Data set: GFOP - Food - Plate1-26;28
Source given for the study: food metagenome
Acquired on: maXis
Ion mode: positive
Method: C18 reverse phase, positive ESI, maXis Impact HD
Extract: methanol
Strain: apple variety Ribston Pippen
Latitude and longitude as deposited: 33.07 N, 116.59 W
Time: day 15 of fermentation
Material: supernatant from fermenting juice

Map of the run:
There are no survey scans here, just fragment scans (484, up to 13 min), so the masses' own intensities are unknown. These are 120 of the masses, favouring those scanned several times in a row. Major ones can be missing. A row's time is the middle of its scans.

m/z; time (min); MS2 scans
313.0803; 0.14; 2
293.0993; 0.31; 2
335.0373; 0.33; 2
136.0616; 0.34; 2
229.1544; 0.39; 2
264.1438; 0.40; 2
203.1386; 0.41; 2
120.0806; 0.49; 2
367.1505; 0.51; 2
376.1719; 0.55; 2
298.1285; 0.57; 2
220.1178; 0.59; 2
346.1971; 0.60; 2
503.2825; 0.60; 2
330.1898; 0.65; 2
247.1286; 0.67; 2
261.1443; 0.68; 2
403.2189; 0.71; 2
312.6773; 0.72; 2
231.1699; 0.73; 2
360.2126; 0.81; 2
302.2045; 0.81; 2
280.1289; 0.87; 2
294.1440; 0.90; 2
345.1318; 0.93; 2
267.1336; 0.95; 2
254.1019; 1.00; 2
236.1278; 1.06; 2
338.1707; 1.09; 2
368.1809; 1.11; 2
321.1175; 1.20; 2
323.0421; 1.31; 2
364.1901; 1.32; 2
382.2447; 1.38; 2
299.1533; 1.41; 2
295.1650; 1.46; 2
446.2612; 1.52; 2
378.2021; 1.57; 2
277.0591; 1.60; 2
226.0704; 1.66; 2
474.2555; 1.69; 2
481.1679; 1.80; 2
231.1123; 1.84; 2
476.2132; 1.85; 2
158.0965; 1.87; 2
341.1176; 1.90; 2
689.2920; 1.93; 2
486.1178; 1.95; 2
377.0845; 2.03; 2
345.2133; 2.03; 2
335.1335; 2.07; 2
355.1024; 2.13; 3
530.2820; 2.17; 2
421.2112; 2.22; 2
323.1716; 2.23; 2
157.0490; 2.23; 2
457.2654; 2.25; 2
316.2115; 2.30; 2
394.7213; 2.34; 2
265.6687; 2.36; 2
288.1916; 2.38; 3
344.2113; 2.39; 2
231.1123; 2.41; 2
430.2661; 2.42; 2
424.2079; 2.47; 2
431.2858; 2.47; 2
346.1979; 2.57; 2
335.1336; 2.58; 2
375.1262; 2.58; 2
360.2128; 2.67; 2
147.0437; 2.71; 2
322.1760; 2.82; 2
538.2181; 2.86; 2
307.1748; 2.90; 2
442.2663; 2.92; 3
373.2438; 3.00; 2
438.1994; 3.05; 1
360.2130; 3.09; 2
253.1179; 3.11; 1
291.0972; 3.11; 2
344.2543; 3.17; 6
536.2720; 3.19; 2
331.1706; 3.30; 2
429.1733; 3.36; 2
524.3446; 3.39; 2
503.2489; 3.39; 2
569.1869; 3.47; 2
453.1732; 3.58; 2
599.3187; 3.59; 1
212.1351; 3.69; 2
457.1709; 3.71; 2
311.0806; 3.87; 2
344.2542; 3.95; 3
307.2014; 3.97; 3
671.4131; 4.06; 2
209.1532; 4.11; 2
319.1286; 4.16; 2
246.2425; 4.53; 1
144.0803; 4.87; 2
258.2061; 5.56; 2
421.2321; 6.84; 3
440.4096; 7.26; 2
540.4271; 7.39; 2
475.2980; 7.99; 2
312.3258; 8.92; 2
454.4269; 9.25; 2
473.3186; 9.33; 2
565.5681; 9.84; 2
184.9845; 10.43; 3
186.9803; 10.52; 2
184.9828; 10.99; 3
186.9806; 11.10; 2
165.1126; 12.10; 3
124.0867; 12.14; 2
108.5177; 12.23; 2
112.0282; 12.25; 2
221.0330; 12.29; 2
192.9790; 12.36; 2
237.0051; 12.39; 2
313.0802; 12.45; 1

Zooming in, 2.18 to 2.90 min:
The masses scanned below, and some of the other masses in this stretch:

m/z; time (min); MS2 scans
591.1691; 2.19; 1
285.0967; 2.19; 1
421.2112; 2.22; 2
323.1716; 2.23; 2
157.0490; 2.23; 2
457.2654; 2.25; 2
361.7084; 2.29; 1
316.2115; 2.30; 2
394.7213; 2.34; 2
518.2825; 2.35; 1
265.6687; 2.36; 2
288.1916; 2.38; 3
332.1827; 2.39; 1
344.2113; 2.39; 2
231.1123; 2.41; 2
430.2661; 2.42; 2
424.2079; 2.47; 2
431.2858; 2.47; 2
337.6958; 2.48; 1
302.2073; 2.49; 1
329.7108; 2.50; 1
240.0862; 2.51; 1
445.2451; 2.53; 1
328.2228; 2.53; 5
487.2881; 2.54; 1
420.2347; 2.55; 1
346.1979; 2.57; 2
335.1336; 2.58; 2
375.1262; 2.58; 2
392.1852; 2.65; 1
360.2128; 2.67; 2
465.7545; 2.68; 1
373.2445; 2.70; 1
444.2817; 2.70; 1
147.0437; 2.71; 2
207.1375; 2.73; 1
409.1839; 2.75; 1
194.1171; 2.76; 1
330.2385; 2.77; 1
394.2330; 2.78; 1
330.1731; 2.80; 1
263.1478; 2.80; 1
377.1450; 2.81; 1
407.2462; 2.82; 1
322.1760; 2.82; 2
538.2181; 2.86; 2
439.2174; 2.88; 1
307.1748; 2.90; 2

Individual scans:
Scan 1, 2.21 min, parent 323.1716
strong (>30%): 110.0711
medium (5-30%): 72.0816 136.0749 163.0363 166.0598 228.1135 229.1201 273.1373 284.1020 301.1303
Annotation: By mass alone: 72.0816 C4H10N+. No confident formula. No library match.

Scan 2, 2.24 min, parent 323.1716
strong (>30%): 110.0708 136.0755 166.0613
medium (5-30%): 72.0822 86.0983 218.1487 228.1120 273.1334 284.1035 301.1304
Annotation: By mass alone: 110.0708 C5H8N3+. Ranked ion formulas (unconfirmed): C15H23N4O4+, score 0.08. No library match.

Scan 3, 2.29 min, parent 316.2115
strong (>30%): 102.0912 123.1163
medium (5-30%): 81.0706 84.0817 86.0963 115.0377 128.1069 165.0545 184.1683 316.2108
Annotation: Ion C16H30NO5+, likely [M+H]+ of C16H29NO5; structure open. Estimated probability 0.86.
Peak assignments: 81.0706: C6H9+ | 84.0817: C5H10N+ | 86.0963: C5H12N+ | 102.0912: C5H12NO+ | 123.1163: C9H15+ | 128.1069: C7H14NO+ | 165.0545: C9H9O3+ | 316.2108: precursor
Structure candidates for C16H29NO5 [M+H]+, most likely first: COC(=O)CCC(=O)OCCN1C(C)(C)CC(O)CC1(C)C: 11% | CC1(C)CC(OC(=O)CCCC(=O)O)CC(C)(C)N1CCO (in silico): 3% | COC(=O)CCC(=O)OC1CC(C)(C)N(CCO)C(C)(C)C1 (in silico): 3% | something else: 83%

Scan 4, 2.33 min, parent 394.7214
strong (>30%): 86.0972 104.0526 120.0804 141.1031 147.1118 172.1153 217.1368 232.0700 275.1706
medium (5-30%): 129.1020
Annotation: By mass alone: 147.1118 C6H15N2O2+, 86.0972 C5H12N+. No confident formula. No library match.

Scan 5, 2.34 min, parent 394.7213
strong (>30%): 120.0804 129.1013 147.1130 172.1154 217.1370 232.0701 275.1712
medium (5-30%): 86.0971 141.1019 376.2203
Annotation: By mass alone: 86.0971 C5H12N+. No confident formula. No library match.

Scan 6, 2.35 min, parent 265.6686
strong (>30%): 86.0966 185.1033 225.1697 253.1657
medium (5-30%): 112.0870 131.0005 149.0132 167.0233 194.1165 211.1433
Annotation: No confident formula. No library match.

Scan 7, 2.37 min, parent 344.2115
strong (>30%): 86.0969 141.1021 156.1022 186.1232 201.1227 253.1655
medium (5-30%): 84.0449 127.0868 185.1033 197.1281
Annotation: By mass alone: 156.1022 C8H14NO2+, 127.0868 C6H11N2O+, 86.0969 C5H12N+, 84.0449 C4H6NO+. No confident formula. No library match.

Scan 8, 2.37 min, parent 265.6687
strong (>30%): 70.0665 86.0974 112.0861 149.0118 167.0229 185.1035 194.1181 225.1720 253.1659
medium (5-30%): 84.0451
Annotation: No confident formula. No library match.

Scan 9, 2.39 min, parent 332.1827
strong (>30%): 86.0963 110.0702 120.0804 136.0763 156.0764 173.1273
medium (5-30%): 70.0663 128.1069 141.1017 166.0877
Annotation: By mass alone: 156.0764 C6H10N3O2+, 136.0763 C8H10NO+, 110.0702 C5H8N3+, 86.0963 C5H12N+. No confident formula. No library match.

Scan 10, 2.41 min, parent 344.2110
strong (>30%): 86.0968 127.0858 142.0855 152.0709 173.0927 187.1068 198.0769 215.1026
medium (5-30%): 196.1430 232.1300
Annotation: By mass alone: 152.0709 C8H10NO2+, 86.0968 C5H12N+. No confident formula. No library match.

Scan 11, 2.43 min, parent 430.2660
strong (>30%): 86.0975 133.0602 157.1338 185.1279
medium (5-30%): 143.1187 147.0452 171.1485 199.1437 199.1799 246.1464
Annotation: Ion C19H36N5O6+, likely [M+H]+ of C19H35N5O6; structure open. Estimated probability 0.96.
Peak assignments: 133.0602: C4H9N2O3+ | 143.1187: C7H15N2O+ | 157.1338: C8H17N2O+ | 171.1485: C9H19N2O+ | 185.1279: C9H17N2O2+ | 199.1437: C10H19N2O2+ | 199.1799: C11H23N2O+

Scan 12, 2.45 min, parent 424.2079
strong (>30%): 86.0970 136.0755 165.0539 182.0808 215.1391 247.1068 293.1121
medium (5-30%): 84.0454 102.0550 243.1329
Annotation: Tentatively Ile-Glu-Tyr, CCC(C)C(N)C(=O)NC(CCC(=O)O)C(=O)NC(Cc1ccc(O)cc1)C(=O)O or a related isomer (C20H29N3O7, [M+H]+). Estimated probability 0.52. Class: Polypeptides.
Peak assignments: 86.0970: C5H12N+ | 102.0550: C4H8NO2+ | 136.0755: C8H10NO+ | 165.0539: C9H9O3+ | 182.0808: C9H12NO3+ | 215.1391: C10H19N2O3+ | 243.1329: C11H19N2O4+ | 247.1068: C13H15N2O3+ | 293.1121: C14H17N2O5+
Structure candidates for C20H29N3O7 [M+H]+, most likely first: Ile-Glu-Tyr, CCC(C)C(N)C(=O)NC(CCC(=O)O)C(=O)NC(Cc1ccc(O)cc1)C(=O)O: 19% | Leu-Glu-Tyr, CC(C)CC(N)C(=O)NC(CCC(=O)O)C(=O)NC(Cc1ccc(O)cc1)C(=O)O: 6% | something else: 75%

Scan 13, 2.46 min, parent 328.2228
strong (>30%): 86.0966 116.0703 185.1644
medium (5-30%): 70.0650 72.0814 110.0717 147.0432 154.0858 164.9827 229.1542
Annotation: Ion C16H30N3O4+, likely [M+H]+ of C16H29N3O4; structure open. Estimated probability 0.96. Class: Carboxylic acids and derivatives.
Peak assignments: 70.0650: C4H8N+ | 72.0814: C4H10N+ | 86.0966: C5H12N+ | 110.0717: C5H8N3+ | 116.0703: C5H10NO2+ | 147.0432: C9H7O2+ | 154.0858: C8H12NO2+ | 185.1644: C10H21N2O+ | 229.1542: C11H21N2O3+ (C5H9NO lost)
Structure candidates for C16H29N3O4 [M+H]+, most likely first: Ile-Val-Pro, CCC(C)C(N)C(=O)NC(C(=O)N1CCCC1C(=O)O)C(C)C: 10% | Val-Ile-Pro, CCC(C)C(NC(=O)C(N)C(C)C)C(=O)N1CCCC1C(=O)O: 8% | Leu-Val-Pro, CC(C)CC(N)C(=O)NC(C(=O)N1CCCC1C(=O)O)C(C)C: 6% | Val-Leu-Pro, CC(C)CC(NC(=O)C(N)C(C)C)C(=O)N1CCCC1C(=O)O: 4% | something else: 72%

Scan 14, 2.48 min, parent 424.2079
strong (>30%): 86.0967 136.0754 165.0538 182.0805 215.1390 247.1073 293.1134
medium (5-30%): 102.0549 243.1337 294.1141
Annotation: Tentatively Ile-Glu-Tyr, CCC(C)C(N)C(=O)NC(CCC(=O)O)C(=O)NC(Cc1ccc(O)cc1)C(=O)O or a related isomer (C20H29N3O7, [M+H]+). Estimated probability 0.52. Class: Polypeptides.
Peak assignments: 86.0967: C5H12N+ | 102.0549: C4H8NO2+ | 136.0754: C8H10NO+ | 165.0538: C9H9O3+ | 182.0805: C9H12NO3+ | 215.1390: C10H19N2O3+ | 243.1337: C11H19N2O4+ | 247.1073: C13H15N2O3+ | 293.1134: C14H17N2O5+
Structure candidates for C20H29N3O7 [M+H]+, most likely first: Ile-Glu-Tyr, CCC(C)C(N)C(=O)NC(CCC(=O)O)C(=O)NC(Cc1ccc(O)cc1)C(=O)O: 19% | Leu-Glu-Tyr, CC(C)CC(N)C(=O)NC(CCC(=O)O)C(=O)NC(Cc1ccc(O)cc1)C(=O)O: 6% | something else: 75%

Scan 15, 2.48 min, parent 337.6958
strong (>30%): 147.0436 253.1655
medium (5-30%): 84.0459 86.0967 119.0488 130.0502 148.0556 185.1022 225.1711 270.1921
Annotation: By mass alone: 130.0502 C5H8NO3+, 86.0967 C5H12N+. No confident formula. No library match.

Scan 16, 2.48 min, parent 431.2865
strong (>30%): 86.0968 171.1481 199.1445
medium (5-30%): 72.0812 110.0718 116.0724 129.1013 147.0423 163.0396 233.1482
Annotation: Ion C20H39N4O6+, likely [M+H]+ of C20H38N4O6; structure open. Estimated probability 0.91.
Peak assignments: 72.0812: C4H10N+ | 86.0968: C5H12N+ | 110.0718: C5H8N3+ | 129.1013: C6H13N2O+ | 147.0423: C7H5N3O+• | 163.0396: C9H7O3+ | 171.1481: C9H19N2O+ | 199.1445: C10H19N2O2+ | 233.1482: C10H21N2O4+
Structure candidates for C20H38N4O6 [M+H]+, most likely first: CC(C)CC(NC(=O)C(NC(=O)C(N)C(C)C)C(C)C)C(=O)NC(C(=O)O)C(C)O (in silico): 8% | CCC(C)C(NC(=O)C(NC(=O)C(N)C(C)C)C(C)C)C(=O)NC(C(=O)O)C(C)O (in silico): 5% | something else: 87%

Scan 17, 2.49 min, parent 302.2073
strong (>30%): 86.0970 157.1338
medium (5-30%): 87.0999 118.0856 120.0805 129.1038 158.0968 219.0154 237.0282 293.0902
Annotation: Ion C14H28N3O4+, likely [M+H]+ of C14H27N3O4; structure open. Estimated probability 0.83.
Peak assignments: 86.0970: C5H12N+ | 118.0856: C5H12NO2+ | 157.1338: C8H17N2O+ | 158.0968: C11H12N+
Structure candidates for C14H27N3O4 [M+H]+, most likely first: Leu-Ala-Val, CC(C)CC(N)C(=O)NC(C)C(=O)NC(C(=O)O)C(C)C: 22% | Ala-Leu-Val, CC(C)CC(NC(=O)C(C)N)C(=O)NC(C(=O)O)C(C)C: 9% | Ile-Ala-Val, CCC(C)C(N)C(=O)NC(C)C(=O)NC(C(=O)O)C(C)C: 7% | Ala-Ile-Val, CCC(C)C(NC(=O)C(C)N)C(=O)NC(C(=O)O)C(C)C: 7% | something else: 55%

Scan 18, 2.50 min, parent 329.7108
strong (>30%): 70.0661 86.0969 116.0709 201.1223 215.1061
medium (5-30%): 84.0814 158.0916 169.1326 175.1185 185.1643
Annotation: By mass alone: 116.0709 C5H10NO2+, 86.0969 C5H12N+, 84.0814 C5H10N+. No confident formula. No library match.

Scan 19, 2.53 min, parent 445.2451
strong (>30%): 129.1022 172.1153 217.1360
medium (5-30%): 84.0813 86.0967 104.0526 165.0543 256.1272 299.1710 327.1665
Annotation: By mass alone: 129.1022 C6H13N2O+, 86.0967 C5H12N+, 84.0813 C5H10N+. No confident formula. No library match.

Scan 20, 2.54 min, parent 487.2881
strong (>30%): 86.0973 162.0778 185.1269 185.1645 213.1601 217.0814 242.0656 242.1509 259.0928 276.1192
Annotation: Ion C21H39N6O7+, likely [M+H]+ of C21H38N6O7; structure open. Estimated probability 0.88. Class: Polypeptides. This scan alone may not settle the call.
Peak assignments: 86.0973: C5H12N+ | 162.0778: C7H8N5+ | 185.1645: C10H21N2O+ | 213.1601: C11H21N2O2+ | 217.0814: C8H13N2O5+ | 276.1192: C10H18N3O6+

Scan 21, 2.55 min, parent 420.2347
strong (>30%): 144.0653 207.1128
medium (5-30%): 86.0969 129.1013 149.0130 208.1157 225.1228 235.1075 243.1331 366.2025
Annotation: By mass alone: 144.0653 C6H10NO3+, 86.0969 C5H12N+. No confident formula. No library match.

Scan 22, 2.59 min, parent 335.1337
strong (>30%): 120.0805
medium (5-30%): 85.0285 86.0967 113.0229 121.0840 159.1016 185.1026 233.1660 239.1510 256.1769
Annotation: By mass alone: 159.1016 C8H15O3+, 113.0229 C5H5O3+, 86.0967 C5H12N+, 85.0285 C4H5O2+. No confident formula. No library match.

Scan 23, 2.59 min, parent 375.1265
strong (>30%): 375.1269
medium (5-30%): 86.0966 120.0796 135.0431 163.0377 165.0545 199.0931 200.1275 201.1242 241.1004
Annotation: Precursor loses C6H8O6 to 199.0931. By mass alone: 86.0966 C5H12N+. No confident formula. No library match.

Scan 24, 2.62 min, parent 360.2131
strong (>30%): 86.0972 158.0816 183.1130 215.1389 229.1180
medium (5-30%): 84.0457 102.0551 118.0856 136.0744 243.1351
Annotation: Tentatively Ile-Glu-Val, CCC(C)C(N)C(=O)NC(CCC(=O)O)C(=O)NC(C(=O)O)C(C)C or a related isomer (C16H29N3O6, [M+H]+). Estimated probability 0.52.
Peak assignments: 86.0972: C5H12N+ | 102.0551: C4H8NO2+ | 118.0856: C5H12NO2+ | 158.0816: C7H12NO3+ | 183.1130: C9H15N2O2+ | 215.1389: C10H19N2O3+ | 229.1180: C10H17N2O4+ | 243.1351: C11H19N2O4+
Structure candidates for C16H29N3O6 [M+H]+, most likely first: Ile-Glu-Val, CCC(C)C(N)C(=O)NC(CCC(=O)O)C(=O)NC(C(=O)O)C(C)C: 43% | Leu-Glu-Val, CC(C)CC(N)C(=O)NC(CCC(=O)O)C(=O)NC(C(=O)O)C(C)C: 9% | something else: 48%

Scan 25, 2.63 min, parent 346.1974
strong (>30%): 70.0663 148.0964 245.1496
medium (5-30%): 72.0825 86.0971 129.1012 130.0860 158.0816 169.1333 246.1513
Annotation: Ion C15H28N3O6+, likely [M+H]+ of C15H27N3O6; structure open. Estimated probability 0.75.
Peak assignments: 86.0971: C5H12N+ | 129.1012: C6H13N2O+ | 130.0860: C6H12NO2+ | 148.0964: C6H14NO3+ | 158.0816: C7H12NO3+ | 169.1333: C9H17N2O+ | 245.1496: C11H21N2O4+

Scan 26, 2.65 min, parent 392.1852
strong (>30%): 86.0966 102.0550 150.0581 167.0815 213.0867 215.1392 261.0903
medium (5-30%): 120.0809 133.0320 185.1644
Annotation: Tentatively Ile-Met-Glu, CCC(C)C(N)C(=O)NC(CCSC)C(=O)NC(CCC(=O)O)C(=O)O or a related isomer (C16H29N3O6S, [M+H]+). Estimated probability 0.51. Class: Polypeptides.
Peak assignments: 86.0966: C5H12N+ | 102.0550: C4H8NO2+ | 133.0320: C5H9O2S+ | 150.0581: C5H12NO2S+ | 167.0815: C8H11N2O2+ | 185.1644: C10H21N2O+ | 213.0867: C9H13N2O4+ | 215.1392: C10H19N2O3+ | 261.0903: C10H17N2O4S+

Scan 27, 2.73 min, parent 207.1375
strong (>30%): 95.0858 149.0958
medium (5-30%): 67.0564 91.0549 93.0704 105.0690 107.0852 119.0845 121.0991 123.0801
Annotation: Ion C13H19O2+, likely [M+H]+ of C13H18O2; structure open. Estimated probability 0.81.
Peak assignments: 91.0549: C7H7+ | 93.0704: C7H9+ | 95.0858: C7H11+ | 105.0690: C8H9+ | 107.0852: C8H11+ | 119.0845: C9H11+ (C4H8O2 lost) | 123.0801: C8H11O+ (C5H8O lost) | 149.0958: C10H13O+ (C3H6O lost)
Structure candidates for C13H18O2 [M+H]+, most likely first: 4-Oxo-b-ionone, CC(=O)C=CC1=C(C)C(=O)CCC1(C)C: 6% | 3,5,5-trimethyl-4-[(E)-3-oxobut-1-enyl]cyclohex-3-en-1-one, CC(=O)C=CC1=C(C)CC(=O)CC1(C)C: 4% | something else: 90%

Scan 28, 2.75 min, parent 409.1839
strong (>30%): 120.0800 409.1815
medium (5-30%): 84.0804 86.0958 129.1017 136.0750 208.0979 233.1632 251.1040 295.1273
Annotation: By mass alone: 86.0958 C5H12N+, 84.0804 C5H10N+. No confident formula. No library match.

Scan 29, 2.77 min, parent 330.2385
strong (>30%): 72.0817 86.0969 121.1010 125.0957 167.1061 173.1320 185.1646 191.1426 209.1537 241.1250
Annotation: Ion C16H32N3O4+, likely [M+H]+ of C16H31N3O4; structure open. Estimated probability 0.99.
Peak assignments: 86.0969: C5H12N+ | 121.1010: C9H13+ | 125.0957: C8H13O+ | 167.1061: C10H15O2+ | 173.1320: C13H17+ | 185.1646: C10H21N2O+ | 191.1426: C13H19O+ | 209.1537: C13H21O2+
Structure candidates for C16H31N3O4 [M+H]+, most likely first: Leu-Val-Val, CC(C)CC(N)C(=O)NC(C(=O)NC(C(=O)O)C(C)C)C(C)C: 11% | something else: 89%

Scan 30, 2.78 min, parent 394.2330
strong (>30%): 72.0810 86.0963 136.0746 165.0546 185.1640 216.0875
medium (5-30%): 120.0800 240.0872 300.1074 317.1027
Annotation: Tentatively Val-Ile-Tyr, CCC(C)C(NC(=O)C(N)C(C)C)C(=O)NC(Cc1ccc(O)cc1)C(=O)O or a related isomer (C20H31N3O5, [M+H]+). Estimated probability 0.50.
Peak assignments: 72.0810: C4H10N+ | 86.0963: C5H12N+ | 136.0746: C8H10NO+ | 165.0546: C9H9O3+ | 185.1640: C10H21N2O+ | 216.0875: C9H14NO5+ | 240.0872: C11H14NO5+

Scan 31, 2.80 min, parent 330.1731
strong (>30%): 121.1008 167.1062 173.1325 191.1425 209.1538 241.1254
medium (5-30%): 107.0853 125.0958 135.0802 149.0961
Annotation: Composition C16H28NO4S+; not identified further. Estimated probability 1.00.
Peak assignments: 107.0853: C8H11+ | 121.1008: C9H13+ | 125.0958: C8H13O+ | 135.0802: C9H11O+ | 149.0961: C10H13O+ | 167.1062: C10H15O2+ | 173.1325: C13H17+ | 191.1425: C13H19O+ | 209.1538: C13H21O2+ | 241.1254: C13H21O2S+ (C3H7NO2 lost)

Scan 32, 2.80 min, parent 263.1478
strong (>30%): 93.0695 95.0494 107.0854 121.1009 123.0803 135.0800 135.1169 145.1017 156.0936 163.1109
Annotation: By mass alone: 145.1017 C11H13+, 135.1169 C10H15+, 121.1009 C9H13+, 107.0854 C8H11+, 95.0494 C6H7O+, 93.0695 C7H9+. Ranked ion formulas (unconfirmed): C12H23O6+, score 0.32. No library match.

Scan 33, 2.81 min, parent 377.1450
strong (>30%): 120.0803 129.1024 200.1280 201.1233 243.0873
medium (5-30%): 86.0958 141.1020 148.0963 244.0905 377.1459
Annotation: Tentatively Riboflavin, Cc1cc2nc3c(=O)[nH]c(=O)nc-3n(CC(O)C(O)C(O)CO)c2cc1C (C17H20N4O6, [M+H]+). Estimated probability 0.57. Class: Pteridines and derivatives. This scan alone may not settle the call.
Peak assignments: 86.0958: C5H12N+ | 129.1024: C6H13N2O+ | 141.1020: C7H13N2O+ | 148.0963: C6H14NO3+ | 201.1233: C9H17N2O3+ | 377.1459: precursor
Structure candidates for C17H20N4O6 [M+H]+, most likely first: Riboflavin, Cc1cc2nc3c(=O)[nH]c(=O)nc-3n(CC(O)C(O)C(O)CO)c2cc1C: 57% | Cc1cc2nc3[nH]c(=O)n(CC(O)C(O)C(O)CO)c(=O)c3nc2cc1C: 8% | Cc1cc2nc(-c3nnco3)c(=O)n(CC(O)C(O)C(O)CO)c2cc1C: 7% | Cc1cccc2c1nc1c(=O)n(C)c(=O)nc-1n2CC(O)C(O)C(O)CO: 6% | something else: 22%

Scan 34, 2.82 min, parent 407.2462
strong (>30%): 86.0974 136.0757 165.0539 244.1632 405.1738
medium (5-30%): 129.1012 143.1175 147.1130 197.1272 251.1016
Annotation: By mass alone: 136.0757 C8H10NO+. No confident formula. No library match.

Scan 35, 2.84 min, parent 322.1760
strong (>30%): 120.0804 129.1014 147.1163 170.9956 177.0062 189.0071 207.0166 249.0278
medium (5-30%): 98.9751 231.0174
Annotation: Ion C16H24N3O4+, likely [M+H]+ of C16H23N3O4; structure open. Much of the strong signal is not assigned to this ion.

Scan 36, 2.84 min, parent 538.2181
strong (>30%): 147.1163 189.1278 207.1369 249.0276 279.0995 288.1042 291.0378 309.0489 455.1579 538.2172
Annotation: By mass alone: 147.1163 C11H15+. No confident formula. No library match.

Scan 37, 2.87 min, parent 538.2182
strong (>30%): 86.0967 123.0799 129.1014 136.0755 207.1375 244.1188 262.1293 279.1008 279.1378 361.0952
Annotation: By mass alone: 86.0967 C5H12N+. No confident formula. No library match.

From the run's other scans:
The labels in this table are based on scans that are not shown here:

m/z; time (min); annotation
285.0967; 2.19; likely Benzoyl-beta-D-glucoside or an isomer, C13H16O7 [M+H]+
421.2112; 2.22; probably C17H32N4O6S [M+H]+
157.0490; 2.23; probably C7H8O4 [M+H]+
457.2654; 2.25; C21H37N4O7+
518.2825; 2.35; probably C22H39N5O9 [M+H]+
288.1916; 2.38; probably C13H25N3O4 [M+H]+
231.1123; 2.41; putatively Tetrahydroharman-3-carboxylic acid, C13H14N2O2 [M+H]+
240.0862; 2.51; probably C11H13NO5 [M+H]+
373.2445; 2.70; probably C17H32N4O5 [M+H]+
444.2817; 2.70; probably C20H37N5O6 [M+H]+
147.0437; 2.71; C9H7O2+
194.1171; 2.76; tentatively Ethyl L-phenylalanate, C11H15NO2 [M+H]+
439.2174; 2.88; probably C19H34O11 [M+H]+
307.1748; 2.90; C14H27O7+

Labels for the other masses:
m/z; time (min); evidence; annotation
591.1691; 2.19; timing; probably [2M+Na]+ of the molecule that gives 285.0967 (likely Benzoyl-beta-D-glucoside or an isomer)
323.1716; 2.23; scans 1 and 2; no label
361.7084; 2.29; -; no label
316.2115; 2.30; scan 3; probably C16H29NO5 [M+H]+
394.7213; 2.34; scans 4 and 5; no label
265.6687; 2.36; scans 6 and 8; no label
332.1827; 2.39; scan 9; no label
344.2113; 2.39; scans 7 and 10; no label
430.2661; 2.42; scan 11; probably C19H35N5O6 [M+H]+
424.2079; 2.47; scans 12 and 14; tentatively Ile-Glu-Tyr or an isomer, C20H29N3O7 [M+H]+
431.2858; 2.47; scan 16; probably C20H38N4O6 [M+H]+
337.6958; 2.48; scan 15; no label
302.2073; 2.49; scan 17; probably C14H27N3O4 [M+H]+
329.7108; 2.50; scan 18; no label
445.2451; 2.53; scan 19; no label
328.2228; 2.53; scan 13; probably C16H29N3O4 [M+H]+
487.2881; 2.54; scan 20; probably C21H38N6O7 [M+H]+
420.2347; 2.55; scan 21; no label
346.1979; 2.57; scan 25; probably C15H27N3O6 [M+H]+
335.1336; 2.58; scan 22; no label
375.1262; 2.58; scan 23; no label
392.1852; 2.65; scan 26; tentatively Ile-Met-Glu or an isomer, C16H29N3O6S [M+H]+
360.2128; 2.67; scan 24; tentatively Ile-Glu-Val or an isomer, C16H29N3O6 [M+H]+
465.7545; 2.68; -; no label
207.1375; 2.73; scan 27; probably C13H18O2 [M+H]+
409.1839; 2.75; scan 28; no label
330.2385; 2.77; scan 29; probably C16H31N3O4 [M+H]+
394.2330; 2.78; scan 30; tentatively Val-Ile-Tyr or an isomer, C20H31N3O5 [M+H]+
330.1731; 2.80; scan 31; C16H28NO4S+
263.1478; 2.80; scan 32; no label
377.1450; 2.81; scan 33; tentatively Riboflavin, C17H20N4O6 [M+H]+
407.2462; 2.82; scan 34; no label
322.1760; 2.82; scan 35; probably C16H23N3O4 [M+H]+ (the spectrum may be mixed)
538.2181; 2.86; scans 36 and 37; no label

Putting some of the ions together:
- At 2.19 min, 2 masses probably come from one molecule, likely Benzoyl-beta-D-glucoside or an isomer (C13H16O7): 285.0967 [M+H]+ and 591.1691 [2M+Na]+.